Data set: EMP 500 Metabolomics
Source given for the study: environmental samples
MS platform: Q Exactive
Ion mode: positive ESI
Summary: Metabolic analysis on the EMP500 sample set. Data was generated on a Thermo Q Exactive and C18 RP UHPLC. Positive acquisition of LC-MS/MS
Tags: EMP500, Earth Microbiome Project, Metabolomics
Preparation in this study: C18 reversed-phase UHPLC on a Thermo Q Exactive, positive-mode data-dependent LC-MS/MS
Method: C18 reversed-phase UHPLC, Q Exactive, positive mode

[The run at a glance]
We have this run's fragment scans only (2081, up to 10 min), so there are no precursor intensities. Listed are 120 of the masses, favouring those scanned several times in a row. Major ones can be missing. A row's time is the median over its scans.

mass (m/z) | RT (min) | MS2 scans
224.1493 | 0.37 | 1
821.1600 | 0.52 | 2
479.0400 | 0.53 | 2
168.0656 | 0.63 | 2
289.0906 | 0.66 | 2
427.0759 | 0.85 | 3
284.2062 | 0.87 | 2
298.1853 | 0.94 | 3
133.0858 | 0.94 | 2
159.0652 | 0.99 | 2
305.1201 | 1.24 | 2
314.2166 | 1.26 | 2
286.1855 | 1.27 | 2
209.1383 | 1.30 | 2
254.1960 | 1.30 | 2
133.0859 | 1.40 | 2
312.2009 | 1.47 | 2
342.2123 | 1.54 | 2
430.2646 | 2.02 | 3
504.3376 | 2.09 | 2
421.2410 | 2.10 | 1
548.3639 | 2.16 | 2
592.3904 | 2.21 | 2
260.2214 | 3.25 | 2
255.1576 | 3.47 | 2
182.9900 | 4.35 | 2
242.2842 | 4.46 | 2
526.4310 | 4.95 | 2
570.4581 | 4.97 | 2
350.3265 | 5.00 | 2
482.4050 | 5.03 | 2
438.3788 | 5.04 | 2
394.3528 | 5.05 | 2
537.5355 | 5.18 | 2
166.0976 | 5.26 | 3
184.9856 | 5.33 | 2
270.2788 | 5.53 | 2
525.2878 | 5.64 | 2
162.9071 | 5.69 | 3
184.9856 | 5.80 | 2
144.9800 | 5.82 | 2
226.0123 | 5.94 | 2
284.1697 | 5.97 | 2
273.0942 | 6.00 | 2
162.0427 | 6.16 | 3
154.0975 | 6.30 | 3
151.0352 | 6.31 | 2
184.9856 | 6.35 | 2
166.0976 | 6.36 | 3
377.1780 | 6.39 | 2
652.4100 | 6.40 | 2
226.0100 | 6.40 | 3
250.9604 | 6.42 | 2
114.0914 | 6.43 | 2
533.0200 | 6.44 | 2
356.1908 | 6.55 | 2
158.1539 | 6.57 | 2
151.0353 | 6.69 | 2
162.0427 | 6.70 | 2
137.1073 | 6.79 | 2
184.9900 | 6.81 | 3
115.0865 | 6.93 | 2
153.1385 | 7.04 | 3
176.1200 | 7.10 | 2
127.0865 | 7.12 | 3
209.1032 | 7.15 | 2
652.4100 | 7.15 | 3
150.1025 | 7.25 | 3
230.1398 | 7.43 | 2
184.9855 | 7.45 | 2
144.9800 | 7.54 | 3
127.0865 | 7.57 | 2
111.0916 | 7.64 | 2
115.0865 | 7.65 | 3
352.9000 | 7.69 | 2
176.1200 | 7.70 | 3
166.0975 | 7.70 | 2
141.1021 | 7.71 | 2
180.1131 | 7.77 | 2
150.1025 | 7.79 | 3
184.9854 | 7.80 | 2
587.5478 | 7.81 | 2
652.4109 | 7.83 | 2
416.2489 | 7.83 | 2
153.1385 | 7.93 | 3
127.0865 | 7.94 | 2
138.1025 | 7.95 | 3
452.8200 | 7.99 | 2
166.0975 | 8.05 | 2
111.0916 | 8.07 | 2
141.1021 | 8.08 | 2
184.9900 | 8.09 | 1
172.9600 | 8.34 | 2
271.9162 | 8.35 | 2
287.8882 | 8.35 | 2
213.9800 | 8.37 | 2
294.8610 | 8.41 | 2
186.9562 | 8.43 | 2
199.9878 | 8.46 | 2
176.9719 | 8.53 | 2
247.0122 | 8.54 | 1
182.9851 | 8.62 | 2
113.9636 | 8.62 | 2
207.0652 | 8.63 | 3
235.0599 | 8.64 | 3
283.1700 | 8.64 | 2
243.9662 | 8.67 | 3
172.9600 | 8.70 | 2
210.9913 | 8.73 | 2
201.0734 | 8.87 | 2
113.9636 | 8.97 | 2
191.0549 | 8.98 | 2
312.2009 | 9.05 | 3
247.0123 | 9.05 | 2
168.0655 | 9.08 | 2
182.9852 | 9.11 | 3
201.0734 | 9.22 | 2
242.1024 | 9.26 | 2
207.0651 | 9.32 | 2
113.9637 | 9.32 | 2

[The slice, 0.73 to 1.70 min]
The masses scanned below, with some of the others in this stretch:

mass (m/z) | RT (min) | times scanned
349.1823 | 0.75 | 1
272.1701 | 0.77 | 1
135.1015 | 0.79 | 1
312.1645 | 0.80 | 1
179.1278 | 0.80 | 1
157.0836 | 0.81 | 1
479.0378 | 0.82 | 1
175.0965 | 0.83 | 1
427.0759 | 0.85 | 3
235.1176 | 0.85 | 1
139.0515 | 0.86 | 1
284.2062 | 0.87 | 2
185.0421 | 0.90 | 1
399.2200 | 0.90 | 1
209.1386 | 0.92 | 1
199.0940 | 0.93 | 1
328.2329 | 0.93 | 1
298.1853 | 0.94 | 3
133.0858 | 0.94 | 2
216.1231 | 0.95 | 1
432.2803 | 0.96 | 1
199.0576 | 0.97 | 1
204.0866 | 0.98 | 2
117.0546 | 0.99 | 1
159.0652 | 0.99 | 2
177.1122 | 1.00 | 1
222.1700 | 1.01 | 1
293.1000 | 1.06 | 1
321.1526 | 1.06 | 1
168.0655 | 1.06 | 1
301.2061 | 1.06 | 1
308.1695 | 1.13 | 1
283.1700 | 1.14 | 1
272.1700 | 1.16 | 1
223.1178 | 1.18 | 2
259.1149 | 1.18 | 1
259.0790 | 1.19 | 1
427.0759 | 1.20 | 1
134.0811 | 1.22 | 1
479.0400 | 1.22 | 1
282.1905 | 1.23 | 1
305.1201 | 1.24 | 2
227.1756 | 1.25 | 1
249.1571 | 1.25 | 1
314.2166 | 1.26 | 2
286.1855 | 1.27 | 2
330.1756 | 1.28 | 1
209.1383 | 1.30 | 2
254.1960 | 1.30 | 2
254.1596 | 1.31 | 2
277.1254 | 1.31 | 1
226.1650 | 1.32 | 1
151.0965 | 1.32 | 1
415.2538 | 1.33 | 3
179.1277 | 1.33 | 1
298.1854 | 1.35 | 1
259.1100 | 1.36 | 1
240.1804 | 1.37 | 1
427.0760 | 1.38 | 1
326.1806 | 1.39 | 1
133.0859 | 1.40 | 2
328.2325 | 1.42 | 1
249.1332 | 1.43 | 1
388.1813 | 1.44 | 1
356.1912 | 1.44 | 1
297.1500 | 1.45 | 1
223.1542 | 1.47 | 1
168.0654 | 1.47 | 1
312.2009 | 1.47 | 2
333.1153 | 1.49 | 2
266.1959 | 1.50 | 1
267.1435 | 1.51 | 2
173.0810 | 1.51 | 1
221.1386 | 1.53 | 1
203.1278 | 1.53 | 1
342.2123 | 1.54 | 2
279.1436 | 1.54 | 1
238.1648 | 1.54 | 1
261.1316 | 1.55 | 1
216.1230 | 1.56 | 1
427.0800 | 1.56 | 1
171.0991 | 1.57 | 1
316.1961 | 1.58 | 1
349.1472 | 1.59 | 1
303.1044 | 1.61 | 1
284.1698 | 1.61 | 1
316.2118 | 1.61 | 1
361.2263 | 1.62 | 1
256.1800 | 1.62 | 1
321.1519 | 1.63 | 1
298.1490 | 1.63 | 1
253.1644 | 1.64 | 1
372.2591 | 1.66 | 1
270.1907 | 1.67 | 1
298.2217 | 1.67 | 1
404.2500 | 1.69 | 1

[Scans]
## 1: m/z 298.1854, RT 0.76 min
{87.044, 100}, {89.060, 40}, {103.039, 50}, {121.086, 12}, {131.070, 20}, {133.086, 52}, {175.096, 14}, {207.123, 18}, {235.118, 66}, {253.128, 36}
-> C12H28NO7+; most likely C12H24O7 as [M+NH4]+. No structure assigned.
Annotated peaks:
  87.044: C4H7O2+
  89.060: C4H9O2+
  103.039: C4H7O3+
  121.086: C5H13O3+ (loss of C7H15NO4)
  131.070: C6H11O3+
  207.123: C9H19O5+ (loss of C3H9NO2)
  235.118: C10H19O6+
  253.128: C10H21O7+ (loss of C2H7N)

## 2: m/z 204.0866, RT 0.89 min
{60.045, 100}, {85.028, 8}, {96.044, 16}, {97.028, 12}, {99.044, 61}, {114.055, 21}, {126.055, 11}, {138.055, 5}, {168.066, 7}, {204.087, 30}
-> Ion formula C8H14NO5+; adduct and structure open. Class: Organooxygen compounds.
Annotated peaks:
  60.045: C2H6NO+ (loss of C6H8O4)
  85.028: C4H5O2+ (loss of C4H9NO3)
  96.044: C5H6NO+ (loss of C3H8O4)
  97.028: C5H5O2+ (loss of C3H9NO3)
  99.044: C5H7O2+ (loss of C3H7NO3)
  114.055: C5H8NO2+ (loss of C3H6O3)
  126.055: C6H8NO2+ (loss of C2H6O3)
  138.055: C7H8NO2+
  168.066: C8H10NO3+ (loss of 2 H2O)
  204.087: precursor

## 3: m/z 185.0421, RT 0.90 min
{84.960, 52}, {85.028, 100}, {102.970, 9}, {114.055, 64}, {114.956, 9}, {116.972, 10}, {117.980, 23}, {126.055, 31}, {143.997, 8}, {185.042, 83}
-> Tentative composition C6H10NaO5+. This scan alone may not settle the call.

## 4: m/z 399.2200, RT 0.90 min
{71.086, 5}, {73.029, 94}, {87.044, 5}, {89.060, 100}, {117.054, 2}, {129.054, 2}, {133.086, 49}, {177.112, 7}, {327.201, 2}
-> C17H35O10+; most likely C17H34O10 as [M+H]+. No structure assigned.
Annotated peaks:
  71.086: C5H11+
  73.029: C3H5O2+
  87.044: C4H7O2+
  89.060: C4H9O2+
  177.112: C8H17O4+
Candidates for C17H34O10 [M+H]+, with the chance of each:
  O=COCCOCCOCCOCCOCCOCCOCCOCCO (in silico): 0.17
  O=C(O)CCOCCOCCOCCOCCOCCOCCOCCO: 0.15
  something else: 0.68

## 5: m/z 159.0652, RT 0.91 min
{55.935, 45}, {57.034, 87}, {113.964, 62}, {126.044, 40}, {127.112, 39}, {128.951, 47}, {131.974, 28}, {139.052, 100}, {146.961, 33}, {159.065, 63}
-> Tentative composition C7H11O4+. Some main peaks are unassigned, so the spectrum may be mixed.

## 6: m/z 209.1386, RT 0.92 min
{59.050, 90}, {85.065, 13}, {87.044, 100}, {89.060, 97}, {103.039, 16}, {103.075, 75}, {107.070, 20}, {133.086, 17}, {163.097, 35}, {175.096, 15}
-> [M+H]+ of C9H20O5; a weak lead is COCCOCCOCCOCCO or something close to it. Class: Organooxygen compounds.
Annotated peaks:
  59.050: C3H7O+ (loss of C6H14O4)
  85.065: C5H9O+
  87.044: C4H7O2+
  89.060: C4H9O2+ (loss of C5H12O3)
  103.039: C4H7O3+
  103.075: C5H11O2+ (loss of C4H10O3)
  107.070: C4H11O3+ (loss of C5H10O2)
  163.097: C7H15O4+ (loss of C2H6O)
  175.096: C8H15O4+
Candidates for C9H20O5 [M+H]+, with the chance of each:
  COCCOCCOCCOCCO: 0.39
  something else: 0.61

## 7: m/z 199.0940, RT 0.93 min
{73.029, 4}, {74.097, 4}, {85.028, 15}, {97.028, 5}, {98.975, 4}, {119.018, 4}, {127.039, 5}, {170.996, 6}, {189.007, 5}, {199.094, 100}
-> Low-mass fragments fit 127.039 C6H7O3+, 73.029 C3H5O2+. No formula scored well. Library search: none.

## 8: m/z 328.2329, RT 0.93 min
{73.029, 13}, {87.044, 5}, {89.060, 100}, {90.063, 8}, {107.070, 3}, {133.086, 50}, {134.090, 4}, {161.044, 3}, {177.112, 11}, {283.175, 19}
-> C14H34NO7+; most likely C14H30O7 as [M+NH4]+. No structure assigned. Class: Organooxygen compounds.
Annotated peaks:
  73.029: C3H5O2+
  87.044: C4H7O2+
  89.060: C4H9O2+
  177.112: C8H17O4+
  283.175: C12H27O7+ (loss of C2H7N)
Candidates for C14H30O7 [M+NH4]+, with the chance of each:
  CCOCCOCCOCCOCCOCCOCCO: 0.35
  CCC(O)COCCOCCOCCOCCOCCO: 0.03
  something else: 0.62

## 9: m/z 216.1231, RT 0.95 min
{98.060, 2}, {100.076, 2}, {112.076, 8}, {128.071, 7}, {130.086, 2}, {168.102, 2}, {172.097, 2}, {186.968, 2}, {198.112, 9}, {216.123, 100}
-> C10H18NO4+; most likely C10H17NO4 as [M+H]+. No structure assigned.
Annotated peaks:
  98.060: C5H8NO+ (loss of C5H10O3)
  100.076: C5H10NO+ (loss of C5H8O3)
  112.076: C6H10NO+ (loss of C4H8O3)
  128.071: C6H10NO2+ (loss of C4H8O2)
  130.086: C6H12NO2+ (loss of C4H6O2)
  168.102: C9H14NO2+ (loss of CH4O2)
  172.097: C8H14NO3+ (loss of C2H4O)
  198.112: C10H16NO3+ (loss of H2O)
  216.123: precursor

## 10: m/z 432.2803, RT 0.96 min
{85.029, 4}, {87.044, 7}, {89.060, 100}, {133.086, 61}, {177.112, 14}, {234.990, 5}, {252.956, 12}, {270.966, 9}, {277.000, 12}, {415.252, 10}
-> Likely Nonaethylene glycol, OCCOCCOCCOCCOCCOCCOCCOCCOCCO (C18H38O10, [M+NH4]+). Class: Organooxygen compounds.
Annotated peaks:
  85.029: C4H5O2+
  87.044: C4H7O2+
  89.060: C4H9O2+ (piece *CCOCCO)
  177.112: C8H17O4+ (piece *CCOCCOCCOCCO)
  415.252: C18H39O10+ (loss of NH3)
Candidates for C18H38O10 [M+NH4]+, with the chance of each:
  Nonaethylene glycol, OCCOCCOCCOCCOCCOCCOCCOCCOCCO: 0.85
  something else: 0.15

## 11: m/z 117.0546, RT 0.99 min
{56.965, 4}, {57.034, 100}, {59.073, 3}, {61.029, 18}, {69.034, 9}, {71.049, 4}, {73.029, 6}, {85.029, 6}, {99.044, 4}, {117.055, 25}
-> Ion formula C5H9O3+; adduct and structure open.
Annotated peaks:
  57.034: C3H5O+ (loss of C2H4O2)
  61.029: C2H5O2+ (loss of C3H4O)
  69.034: C4H5O+ (loss of CH4O2)
  71.049: C4H7O+ (loss of CH2O2)
  73.029: C3H5O2+ (loss of C2H4O)
  85.029: C4H5O2+ (loss of CH4O)
  117.055: precursor

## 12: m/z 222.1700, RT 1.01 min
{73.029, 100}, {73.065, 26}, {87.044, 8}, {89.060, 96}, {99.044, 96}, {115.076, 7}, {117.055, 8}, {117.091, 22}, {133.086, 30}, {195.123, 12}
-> C10H24NO4+; most likely C10H20O4 as [M+NH4]+. No structure assigned.
Annotated peaks:
  73.029: C3H5O2+
  73.065: C4H9O+ (loss of C6H15NO3)
  87.044: C4H7O2+
  89.060: C4H9O2+ (loss of C6H15NO2)
  99.044: C5H7O2+
  115.076: C6H11O2+
  117.055: C5H9O3+
  117.091: C6H13O2+ (loss of C4H11NO2)

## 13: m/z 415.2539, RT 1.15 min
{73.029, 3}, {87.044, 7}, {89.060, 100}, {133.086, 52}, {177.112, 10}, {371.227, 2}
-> C18H38O10, [M+H]+: Nonaethylene glycol or an isomer (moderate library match). OCCOCCOCCOCCOCCOCCOCCOCCOCCO. Class: Organooxygen compounds.
Annotated peaks:
  87.044: C4H7O2+
  89.060: C4H9O2+
  177.112: C8H17O4+
  371.227: C16H35O9+ (loss of C2H4O)

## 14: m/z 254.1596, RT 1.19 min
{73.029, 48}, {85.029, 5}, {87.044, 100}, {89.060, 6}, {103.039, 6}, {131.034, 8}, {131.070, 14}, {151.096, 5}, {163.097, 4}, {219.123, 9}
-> C10H24NO6+; most likely C10H20O6 as [M+NH4]+. No structure assigned.
Annotated peaks:
  73.029: C3H5O2+
  85.029: C4H5O2+
  87.044: C4H7O2+
  89.060: C4H9O2+ (loss of C6H15NO4)
  103.039: C4H7O3+
  131.034: C5H7O4+
  131.070: C6H11O3+
  151.096: C6H15O4+ (loss of C4H9NO2)
  163.097: C7H15O4+ (loss of C3H9NO2)
  219.123: C10H19O5+ (loss of H2O + NH3)
Candidates for C10H20O6 [M+NH4]+, with the chance of each:
  O=CCOCCOCCOCCOCCO: 0.07
  2-[2-[2-(2-hydroxyethoxy)ethoxy]ethoxy]ethyl acetate, CC(=O)OCCOCCOCCOCCO (in silico): 0.03
  something else: 0.90

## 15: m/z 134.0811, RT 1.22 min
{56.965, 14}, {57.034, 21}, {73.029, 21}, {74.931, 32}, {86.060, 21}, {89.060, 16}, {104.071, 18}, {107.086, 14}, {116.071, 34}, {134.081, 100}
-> Ion formula C5H12NO3+; adduct and structure open.
Annotated peaks:
  57.034: C3H5O+ (loss of C2H7NO2)
  73.029: C3H5O2+ (loss of C2H7NO)
  86.060: C4H8NO+ (loss of CH4O2)
  89.060: C4H9O2+ (loss of CH3NO)
  104.071: C4H10NO2+ (loss of CH2O)
  116.071: C5H10NO2+ (loss of H2O)
  134.081: precursor

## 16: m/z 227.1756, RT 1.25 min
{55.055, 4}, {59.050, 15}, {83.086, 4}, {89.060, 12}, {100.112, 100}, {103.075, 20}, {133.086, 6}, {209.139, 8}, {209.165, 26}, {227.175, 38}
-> Ion formula C12H23N2O2+; adduct and structure open.
Annotated peaks:
  59.050: C3H7O+ (loss of C9H16N2O)
  83.086: C6H11+ (loss of C6H12N2O2)
  100.112: C6H14N+ (loss of C6H9NO2)
  103.075: C5H11O2+ (loss of C7H12N2)
  209.165: C12H21N2O+ (loss of H2O)
  227.175: precursor

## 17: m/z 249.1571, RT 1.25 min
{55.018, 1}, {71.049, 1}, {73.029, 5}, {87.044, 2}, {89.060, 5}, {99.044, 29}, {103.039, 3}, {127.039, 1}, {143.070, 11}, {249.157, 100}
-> Ion formula C12H22N2NaO2+; adduct and structure open. This ion alone may not settle the call.
Annotated peaks:
  73.029: C3H5O2+ (loss of C9H17N2Na)
  87.044: C4H7O2+ (loss of C8H15N2Na)
  99.044: C5H7O2+ (loss of C7H15N2Na)
  249.157: precursor

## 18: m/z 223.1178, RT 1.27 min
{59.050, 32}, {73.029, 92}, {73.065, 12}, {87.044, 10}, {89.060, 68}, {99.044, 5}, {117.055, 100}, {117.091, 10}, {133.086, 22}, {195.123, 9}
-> Ion formula C9H19O6+; adduct and structure open. Possibly formed in the source.
Annotated peaks:
  59.050: C3H7O+ (loss of C6H12O5)
  73.029: C3H5O2+ (loss of C6H14O4)
  73.065: C4H9O+ (loss of C5H10O5)
  87.044: C4H7O2+ (loss of C5H12O4)
  89.060: C4H9O2+ (loss of C5H10O4)
  99.044: C5H7O2+
  117.055: C5H9O3+ (loss of C4H10O3)
  117.091: C6H13O2+ (loss of C3H6O4)
  195.123: C8H19O5+ (loss of CO)

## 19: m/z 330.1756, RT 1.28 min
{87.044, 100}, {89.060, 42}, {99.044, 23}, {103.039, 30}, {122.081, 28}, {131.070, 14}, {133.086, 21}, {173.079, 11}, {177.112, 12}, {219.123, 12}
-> Tentative composition C12H28NO9+.
Annotated peaks:
  87.044: C4H7O2+
  89.060: C4H9O2+
  99.044: C5H7O2+
  103.039: C4H7O3+
  131.070: C6H11O3+
  177.112: C8H17O4+ (loss of C4H11NO5)
  219.123: C10H19O5+

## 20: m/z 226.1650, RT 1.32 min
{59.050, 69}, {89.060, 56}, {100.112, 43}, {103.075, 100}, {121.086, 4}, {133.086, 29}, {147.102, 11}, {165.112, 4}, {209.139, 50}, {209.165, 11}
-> Ion formula C9H24NO5+; adduct and structure open. Class: Organooxygen compounds.
Annotated peaks:
  59.050: C3H7O+
  89.060: C4H9O2+
  103.075: C5H11O2+
  147.102: C7H15O3+
  209.139: C9H21O5+ (loss of NH3)

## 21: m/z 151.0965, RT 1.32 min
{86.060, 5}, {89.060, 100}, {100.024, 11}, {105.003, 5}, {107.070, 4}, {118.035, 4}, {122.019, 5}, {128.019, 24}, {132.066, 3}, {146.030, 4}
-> C6H15O4+; most likely C6H14O4 as [M+H]+. No structure assigned.
Annotated peaks:
  89.060: C4H9O2+ (loss of C2H6O2)
Candidates for C6H14O4 [M+H]+, with the chance of each:
  Triethylene glycol, OCCOCCOCCO: 0.55
  something else: 0.45

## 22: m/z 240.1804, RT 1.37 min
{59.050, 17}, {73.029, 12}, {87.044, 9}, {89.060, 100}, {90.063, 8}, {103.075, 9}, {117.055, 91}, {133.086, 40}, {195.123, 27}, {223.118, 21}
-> C10H26NO5+; most likely C10H22O5 as [M+NH4]+. No structure assigned. Class: Organooxygen compounds.
Annotated peaks:
  59.050: C3H7O+
  73.029: C3H5O2+
  87.044: C4H7O2+
  89.060: C4H9O2+
  103.075: C5H11O2+
  117.055: C5H9O3+
  195.123: C8H19O5+ (loss of C2H7N)
Candidates for C10H22O5 [M+NH4]+, with the chance of each:
  3,6,9,12-Tetraoxatetradecan-1-ol, CCOCCOCCOCCOCCO: 0.61
  something else: 0.39

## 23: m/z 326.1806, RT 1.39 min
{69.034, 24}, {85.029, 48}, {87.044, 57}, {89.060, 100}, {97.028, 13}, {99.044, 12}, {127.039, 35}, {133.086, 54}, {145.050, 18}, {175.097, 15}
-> C13H28NO8+; most likely C13H24O8 as [M+NH4]+. No structure assigned.
Annotated peaks:
  69.034: C4H5O+
  85.029: C4H5O2+
  87.044: C4H7O2+
  89.060: C4H9O2+
  97.028: C5H5O2+
  99.044: C5H7O2+
  127.039: C6H7O3+
  145.050: C6H9O4+
  175.097: C8H15O4+ (loss of C5H13NO4)

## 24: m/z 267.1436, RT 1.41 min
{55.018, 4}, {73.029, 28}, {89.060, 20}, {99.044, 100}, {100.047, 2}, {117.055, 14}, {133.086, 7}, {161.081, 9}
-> Ion formula C11H23O7+; adduct and structure open.
Annotated peaks:
  55.018: C3H3O+
  73.029: C3H5O2+ (loss of C8H18O5)
  89.060: C4H9O2+ (loss of C7H14O5)
  99.044: C5H7O2+
  117.055: C5H9O3+ (loss of C6H14O4)
  161.081: C7H13O4+ (loss of C4H10O3)

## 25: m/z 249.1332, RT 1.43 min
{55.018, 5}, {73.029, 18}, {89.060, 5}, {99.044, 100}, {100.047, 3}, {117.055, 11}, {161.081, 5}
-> Ion formula C11H21O6+; adduct and structure open.
Annotated peaks:
  55.018: C3H3O+ (loss of C8H18O5)
  73.029: C3H5O2+ (loss of C8H16O4)
  89.060: C4H9O2+ (loss of C7H12O4)
  99.044: C5H7O2+ (loss of C6H14O4)
  117.055: C5H9O3+ (loss of C6H12O3)
  161.081: C7H13O4+ (loss of C4H8O2)
Candidates for C11H20O6 [M+H]+, with the chance of each:
  2-[2-[2-(2-hydroxyethoxy)ethoxy]ethoxy]ethyl prop-2-enoate, C=CC(=O)OCCOCCOCCOCCO: 0.23
  O=C1CCOCCOCCOCCOCCO1 (in silico): 0.04
  something else: 0.73

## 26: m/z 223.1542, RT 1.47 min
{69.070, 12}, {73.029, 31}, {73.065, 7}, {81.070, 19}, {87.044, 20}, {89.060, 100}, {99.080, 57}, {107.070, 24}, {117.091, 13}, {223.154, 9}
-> C10H23O5+; most likely C10H22O5 as [M+H]+. No structure assigned. Class: Organooxygen compounds.
Annotated peaks:
  69.070: C5H9+
  73.029: C3H5O2+
  73.065: C4H9O+ (loss of C6H14O4)
  81.070: C6H9+
  87.044: C4H7O2+
  89.060: C4H9O2+ (loss of C6H14O3)
  99.080: C6H11O+
  107.070: C4H11O3+ (loss of C6H12O2)
  117.091: C6H13O2+ (loss of C4H10O3)
  223.154: precursor
Candidates for C10H22O5 [M+H]+, with the chance of each:
  2-ethyl-2-[2-(2-hydroxyethoxy)ethoxymethyl]propane-1,3-diol, CCC(CO)(CO)COCCOCCO: 0.45
  something else: 0.55

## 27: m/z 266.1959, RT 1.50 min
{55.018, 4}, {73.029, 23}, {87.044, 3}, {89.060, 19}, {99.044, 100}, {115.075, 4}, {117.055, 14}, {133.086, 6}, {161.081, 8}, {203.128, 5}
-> Tentative composition C12H28NO5+.
Annotated peaks:
  73.029: C3H5O2+
  89.060: C4H9O2+ (loss of C8H19NO3)
  99.044: C5H7O2+
  115.075: C6H11O2+
  117.055: C5H9O3+
  203.128: C10H19O4+

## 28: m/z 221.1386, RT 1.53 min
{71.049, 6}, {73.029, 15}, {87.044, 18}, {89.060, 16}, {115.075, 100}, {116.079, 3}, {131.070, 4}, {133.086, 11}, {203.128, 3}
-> C10H21O5+; most likely C10H20O5 as [M+H]+. No structure assigned. Class: Organooxygen compounds.
Annotated peaks:
  71.049: C4H7O+ (loss of C6H14O4)
  73.029: C3H5O2+ (loss of C7H16O3)
  87.044: C4H7O2+ (loss of C6H14O3)
  89.060: C4H9O2+ (loss of C6H12O3)
  115.075: C6H11O2+ (loss of C4H10O3)
Candidates for C10H20O5 [M+H]+, with the chance of each:
  4-[2-[2-(2-hydroxyethoxy)ethoxy]ethoxy]butan-2-one, CC(=O)CCOCCOCCOCCO: 0.46
  2-[2-[2-(2-ethenoxyethoxy)ethoxy]ethoxy]ethanol, C=COCCOCCOCCOCCO: 0.09
  something else: 0.45

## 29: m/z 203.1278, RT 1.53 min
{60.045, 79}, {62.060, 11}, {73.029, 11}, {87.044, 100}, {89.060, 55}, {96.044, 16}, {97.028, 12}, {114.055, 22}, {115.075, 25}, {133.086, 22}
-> Comes out with scan 28, and together they fit one molecule, C10H20O5, as [M+H]+ there and [M+H-H2O]+ here. So this ion is probably C10H19O4+.
Annotated peaks:
  73.029: C3H5O2+ (loss of C7H14O2)
  87.044: C4H7O2+ (loss of C6H12O2)
  89.060: C4H9O2+ (loss of C6H10O2)
  97.028: C5H5O2+
  115.075: C6H11O2+ (loss of C4H8O2)

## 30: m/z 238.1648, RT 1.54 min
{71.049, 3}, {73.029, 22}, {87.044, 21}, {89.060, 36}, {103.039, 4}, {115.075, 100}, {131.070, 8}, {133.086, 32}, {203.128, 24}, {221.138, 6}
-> Elutes with scan 28, and the two masses fit one molecule, C10H20O5, as [M+H]+ there and [M+NH4]+ here. So this ion is probably C10H24NO5+.
Annotated peaks:
  73.029: C3H5O2+
  87.044: C4H7O2+
  89.060: C4H9O2+ (loss of C6H15NO3)
  103.039: C4H7O3+
  115.075: C6H11O2+
  203.128: C10H19O4+ (loss of H2O + NH3)
  221.138: C10H21O5+ (loss of NH3)
Candidates for C10H20O5 [M+NH4]+, with the chance of each:
  4-[2-[2-(2-hydroxyethoxy)ethoxy]ethoxy]butan-2-one, CC(=O)CCOCCOCCOCCO: 0.41
  2-[2-[2-(2-ethenoxyethoxy)ethoxy]ethoxy]ethanol, C=COCCOCCOCCOCCO: 0.13
  something else: 0.46

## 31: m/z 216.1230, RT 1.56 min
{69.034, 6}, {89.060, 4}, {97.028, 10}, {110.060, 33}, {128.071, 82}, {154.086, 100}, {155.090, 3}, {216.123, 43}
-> Ion formula C10H18NO4+; adduct and structure open.
Annotated peaks:
  69.034: C4H5O+ (loss of C6H13NO3)
  97.028: C5H5O2+ (loss of C5H13NO2)
  110.060: C6H8NO+ (loss of C4H10O3)
  128.071: C6H10NO2+ (loss of C4H8O2)
  154.086: C8H12NO2+ (loss of C2H6O2)
  216.123: precursor

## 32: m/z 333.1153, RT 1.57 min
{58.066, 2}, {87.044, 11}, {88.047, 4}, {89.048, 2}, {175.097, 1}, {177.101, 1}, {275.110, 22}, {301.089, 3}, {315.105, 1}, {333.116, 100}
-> Tentative composition C12H22NaO9+.
Annotated peaks:
  87.044: C4H7O2+
  175.097: C8H15O4+ (loss of C4H7NaO5)
  275.110: C10H20NaO7+ (loss of C2H2O2)
  301.089: C11H18NaO8+ (loss of CH4O)
  315.105: C12H20NaO8+ (loss of H2O)
  333.116: precursor

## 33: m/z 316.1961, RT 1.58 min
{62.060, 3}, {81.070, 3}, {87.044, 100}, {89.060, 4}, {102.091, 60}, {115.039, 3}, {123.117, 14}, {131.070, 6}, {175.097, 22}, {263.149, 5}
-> Ion formula C12H30NO8+; adduct and structure open. This ion alone may not settle the call.
Annotated peaks:
  87.044: C4H7O2+
  89.060: C4H9O2+
  102.091: C5H12NO+
  123.117: C9H15+
  131.070: C6H11O3+
  263.149: C12H23O6+ (loss of 2 H2O + NH3)

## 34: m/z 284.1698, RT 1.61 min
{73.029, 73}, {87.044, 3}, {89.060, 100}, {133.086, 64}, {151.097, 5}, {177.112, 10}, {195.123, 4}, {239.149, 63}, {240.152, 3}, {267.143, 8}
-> C11H26NO7+; most likely C11H22O7 as [M+NH4]+. No structure assigned. Class: Carboxylic acids and derivatives.
Annotated peaks:
  73.029: C3H5O2+
  89.060: C4H9O2+ (loss of C7H17NO5)
  151.097: C6H15O4+ (loss of C5H11NO3)
  177.112: C8H17O4+ (loss of C3H9NO3)
  195.123: C8H19O5+ (loss of C3H7NO2)
  239.149: C10H23O6+ (loss of CH3NO)
  267.143: C11H23O7+ (loss of NH3)
Candidates for C11H22O7 [M+NH4]+, with the chance of each:
  O=COCCOCCOCCOCCOCCO (in silico): 0.21
  something else: 0.79

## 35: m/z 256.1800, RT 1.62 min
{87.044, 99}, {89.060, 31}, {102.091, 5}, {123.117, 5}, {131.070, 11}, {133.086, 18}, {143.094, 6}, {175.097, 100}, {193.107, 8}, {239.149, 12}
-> Low-mass fragments fit 123.117 C9H15+. No formula scored well. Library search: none.

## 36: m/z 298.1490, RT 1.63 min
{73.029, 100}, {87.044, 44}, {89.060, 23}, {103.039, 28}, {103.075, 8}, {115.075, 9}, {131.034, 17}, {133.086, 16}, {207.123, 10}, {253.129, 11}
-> Tentative composition C11H24NO8+.
Annotated peaks:
  73.029: C3H5O2+
  87.044: C4H7O2+
  89.060: C4H9O2+
  103.039: C4H7O3+ (loss of C7H17NO5)
  103.075: C5H11O2+ (loss of C6H13NO6)
  115.075: C6H11O2+ (loss of C5H13NO6)
  131.034: C5H7O4+
  207.123: C9H19O5+ (loss of C2H5NO3)
  253.129: C10H21O7+ (loss of CH3NO)
Candidates for C11H20O8 [M+NH4]+, with the chance of each:
  O=COCCOCCOCCOCCOCC(=O)O (in silico): 0.10
  something else: 0.90

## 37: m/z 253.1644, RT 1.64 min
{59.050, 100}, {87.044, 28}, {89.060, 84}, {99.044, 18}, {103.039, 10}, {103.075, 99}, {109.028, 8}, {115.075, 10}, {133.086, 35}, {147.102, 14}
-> [M+H]+ of C11H24O6. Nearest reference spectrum 2,5,8,11,14-Pentaoxahexadecan-16-ol, COCCOCCOCCOCCOCCO; the fit is partial, so an isomer is as likely. Belongs to Organic oxygen compounds > Organooxygen compounds.
Annotated peaks:
  59.050: C3H7O+ (loss of C8H18O5)
  87.044: C4H7O2+
  89.060: C4H9O2+ (loss of C7H16O4)
  103.075: C5H11O2+ (loss of C6H14O4)
  147.102: C7H15O3+ (loss of C4H10O3)

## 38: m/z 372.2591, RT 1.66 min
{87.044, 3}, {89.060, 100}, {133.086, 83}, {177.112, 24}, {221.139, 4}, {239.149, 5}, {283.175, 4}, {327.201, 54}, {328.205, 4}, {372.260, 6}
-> C16H38NO8+; most likely C16H34O8 as [M+NH4]+. No structure assigned. Class: Organooxygen compounds.
Annotated peaks:
  89.060: C4H9O2+
  177.112: C8H17O4+
  239.149: C10H23O6+ (loss of C6H15NO2)
  327.201: C14H31O8+ (loss of C2H7N)
  372.260: precursor
Candidates for C16H34O8 [M+NH4]+, with the chance of each:
  CCOCCOCCOCCOCCOCCOCCOCCO: 0.20
  something else: 0.80

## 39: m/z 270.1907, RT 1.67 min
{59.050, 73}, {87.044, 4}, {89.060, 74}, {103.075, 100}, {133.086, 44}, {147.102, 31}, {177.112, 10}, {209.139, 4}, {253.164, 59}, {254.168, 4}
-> Comes out with scan 37, and together they fit one molecule, C11H24O6, as [M+H]+ there and [M+NH4]+ here. C11H24O6, seen as [M+NH4]+; assigned to 2,5,8,11,14-Pentaoxahexadecan-16-ol, COCCOCCOCCOCCOCCO. Class: Organooxygen compounds.
Annotated peaks:
  59.050: C3H7O+
  89.060: C4H9O2+
  103.075: C5H11O2+ (piece *CCOCCOC)
  147.102: C7H15O3+ (piece *CCOCCOCCOC)
  177.112: C8H17O4+
  253.164: C11H25O6+ (loss of NH3)
Candidates for C11H24O6 [M+NH4]+, with the chance of each:
  2,5,8,11,14-Pentaoxahexadecan-16-ol, COCCOCCOCCOCCOCCO: 0.93
  something else: 0.07

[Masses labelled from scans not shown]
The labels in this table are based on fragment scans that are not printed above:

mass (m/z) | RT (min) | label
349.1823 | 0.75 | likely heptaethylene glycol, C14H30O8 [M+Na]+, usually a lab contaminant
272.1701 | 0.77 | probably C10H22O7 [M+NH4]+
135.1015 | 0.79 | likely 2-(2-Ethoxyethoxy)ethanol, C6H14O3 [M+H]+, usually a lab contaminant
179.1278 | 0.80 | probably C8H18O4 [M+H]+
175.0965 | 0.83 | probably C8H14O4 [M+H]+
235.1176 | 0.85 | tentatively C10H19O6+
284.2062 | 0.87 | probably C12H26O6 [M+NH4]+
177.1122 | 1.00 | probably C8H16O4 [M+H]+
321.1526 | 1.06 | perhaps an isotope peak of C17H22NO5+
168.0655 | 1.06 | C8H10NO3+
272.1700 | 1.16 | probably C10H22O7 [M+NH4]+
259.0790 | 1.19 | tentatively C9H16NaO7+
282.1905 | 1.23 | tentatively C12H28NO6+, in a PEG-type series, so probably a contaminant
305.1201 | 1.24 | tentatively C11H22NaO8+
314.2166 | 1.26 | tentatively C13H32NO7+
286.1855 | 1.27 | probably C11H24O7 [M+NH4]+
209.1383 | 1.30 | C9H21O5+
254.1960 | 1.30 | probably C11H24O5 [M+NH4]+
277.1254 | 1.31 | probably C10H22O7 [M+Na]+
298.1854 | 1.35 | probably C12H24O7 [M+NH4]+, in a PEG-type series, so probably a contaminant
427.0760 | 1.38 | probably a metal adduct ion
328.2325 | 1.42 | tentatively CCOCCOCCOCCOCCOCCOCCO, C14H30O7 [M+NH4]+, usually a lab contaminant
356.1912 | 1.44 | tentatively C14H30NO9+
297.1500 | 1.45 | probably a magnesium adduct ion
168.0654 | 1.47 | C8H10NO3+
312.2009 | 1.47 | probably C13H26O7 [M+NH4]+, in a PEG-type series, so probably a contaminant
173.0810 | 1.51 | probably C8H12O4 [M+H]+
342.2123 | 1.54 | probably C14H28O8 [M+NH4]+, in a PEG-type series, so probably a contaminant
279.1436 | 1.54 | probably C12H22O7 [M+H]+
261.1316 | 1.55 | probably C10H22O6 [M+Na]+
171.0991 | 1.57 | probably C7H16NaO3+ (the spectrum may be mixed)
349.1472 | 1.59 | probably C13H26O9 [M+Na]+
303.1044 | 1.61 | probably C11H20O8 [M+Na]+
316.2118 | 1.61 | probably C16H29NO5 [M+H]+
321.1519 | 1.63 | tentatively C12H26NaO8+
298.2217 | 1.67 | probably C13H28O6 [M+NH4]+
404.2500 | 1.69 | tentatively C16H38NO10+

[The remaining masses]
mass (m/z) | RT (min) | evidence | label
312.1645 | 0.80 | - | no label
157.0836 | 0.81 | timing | probably [M+Na]+ of the molecule that gives 135.1015 (likely 2-(2-Ethoxyethoxy)ethanol), usually a lab contaminant
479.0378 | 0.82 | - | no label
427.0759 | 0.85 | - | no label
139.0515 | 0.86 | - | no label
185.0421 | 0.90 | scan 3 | tentatively C6H10NaO5+
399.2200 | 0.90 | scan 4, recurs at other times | probably C17H34O10 [M+H]+ (perhaps background, or a peak's tail)
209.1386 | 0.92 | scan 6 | tentatively COCCOCCOCCOCCO or an isomer, C9H20O5 [M+H]+, usually a lab contaminant
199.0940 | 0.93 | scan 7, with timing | probably [M+Na]+ of the molecule that gives 177.1122 (C8H16O4)
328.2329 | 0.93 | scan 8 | probably C14H30O7 [M+NH4]+
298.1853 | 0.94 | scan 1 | probably C12H24O7 [M+NH4]+
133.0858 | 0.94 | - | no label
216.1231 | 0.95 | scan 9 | probably C10H17NO4 [M+H]+
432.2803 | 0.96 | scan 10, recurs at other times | likely Nonaethylene glycol, C18H38O10 [M+NH4]+, usually a lab contaminant (perhaps background, or a peak's tail)
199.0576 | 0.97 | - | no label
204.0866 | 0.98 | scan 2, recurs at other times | C8H14NO5+ (perhaps background, or a peak's tail)
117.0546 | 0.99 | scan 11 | C5H9O3+
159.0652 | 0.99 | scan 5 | tentatively C7H11O4+ (the spectrum may be mixed)
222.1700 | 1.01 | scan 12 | probably C10H20O4 [M+NH4]+
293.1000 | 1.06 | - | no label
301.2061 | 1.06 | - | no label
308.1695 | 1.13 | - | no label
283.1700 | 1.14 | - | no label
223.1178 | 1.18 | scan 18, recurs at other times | C9H19O6+ (perhaps background, or a peak's tail)
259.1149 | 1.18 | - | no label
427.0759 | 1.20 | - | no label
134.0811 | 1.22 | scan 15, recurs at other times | C5H12NO3+ (perhaps background, or a peak's tail)
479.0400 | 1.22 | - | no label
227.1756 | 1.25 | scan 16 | C12H23N2O2+
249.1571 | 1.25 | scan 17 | probably C12H22N2NaO2+
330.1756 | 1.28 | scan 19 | tentatively C12H28NO9+
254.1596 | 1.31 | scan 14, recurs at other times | probably C10H20O6 [M+NH4]+ (perhaps background, or a peak's tail)
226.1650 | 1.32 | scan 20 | C9H24NO5+
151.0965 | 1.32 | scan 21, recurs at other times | probably C6H14O4 [M+H]+ (perhaps background, or a peak's tail)
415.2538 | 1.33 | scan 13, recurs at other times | tentatively Nonaethylene glycol or an isomer, C18H38O10 [M+H]+, usually a lab contaminant (perhaps background, or a peak's tail)
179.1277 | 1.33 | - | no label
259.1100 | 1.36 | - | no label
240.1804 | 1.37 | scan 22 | probably C10H22O5 [M+NH4]+
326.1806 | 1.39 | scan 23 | probably C13H24O8 [M+NH4]+
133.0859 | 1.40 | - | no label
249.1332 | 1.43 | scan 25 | C11H21O6+
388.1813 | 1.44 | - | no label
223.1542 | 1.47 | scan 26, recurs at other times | probably C10H22O5 [M+H]+ (perhaps background, or a peak's tail)
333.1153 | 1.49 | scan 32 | tentatively C12H22NaO9+
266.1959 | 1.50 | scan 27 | tentatively C12H28NO5+
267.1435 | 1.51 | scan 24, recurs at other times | C11H23O7+ (perhaps background, or a peak's tail)
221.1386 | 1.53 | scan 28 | probably C10H20O5 [M+H]+
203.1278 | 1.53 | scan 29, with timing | probably [M+H-H2O]+ of the molecule that gives 221.1386 (C10H20O5)
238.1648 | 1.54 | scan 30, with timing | probably [M+NH4]+ of the molecule that gives 221.1386 (C10H20O5)
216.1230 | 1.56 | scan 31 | C10H18NO4+
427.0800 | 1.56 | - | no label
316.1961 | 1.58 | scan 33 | probably C12H30NO8+
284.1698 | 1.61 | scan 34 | probably C11H22O7 [M+NH4]+
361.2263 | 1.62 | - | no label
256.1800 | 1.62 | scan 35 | no label
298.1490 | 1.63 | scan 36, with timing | probably [M+NH4]+ of the molecule that gives 303.1044 (C11H20O8)
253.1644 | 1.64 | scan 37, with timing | probably [M+H]+ of the molecule that gives 270.1907 (2,5,8,11,14-Pentaoxahexadecan-16-ol), usually a lab contaminant
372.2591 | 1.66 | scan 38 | probably C16H34O8 [M+NH4]+, in a PEG-type series, so probably a contaminant
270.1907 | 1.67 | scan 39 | 2,5,8,11,14-Pentaoxahexadecan-16-ol, C11H24O6 [M+NH4]+, usually a lab contaminant

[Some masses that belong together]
- At 0.79 min, 2 masses probably come from one molecule, likely 2-(2-Ethoxyethoxy)ethanol (C6H14O3), usually a lab contaminant: 135.1015 [M+H]+ and 157.0836 [M+Na]+.
- At 1.00 min, 2 masses probably come from one molecule, C8H16O4: 177.1122 [M+H]+ and 199.0940 [M+Na]+.
- At 1.53 min, 3 masses probably come from one molecule, C10H20O5: 221.1386 [M+H]+, 238.1648 [M+NH4]+ and 203.1278 [M+H-H2O]+.
- At 1.61 min, 2 masses probably come from one molecule, C11H20O8: 303.1044 [M+Na]+ and 298.1490 [M+NH4]+.
- At 1.67 min, 2 masses probably come from one molecule, 2,5,8,11,14-Pentaoxahexadecan-16-ol (C11H24O6), usually a lab contaminant: 270.1907 [M+NH4]+ and 253.1644 [M+H]+.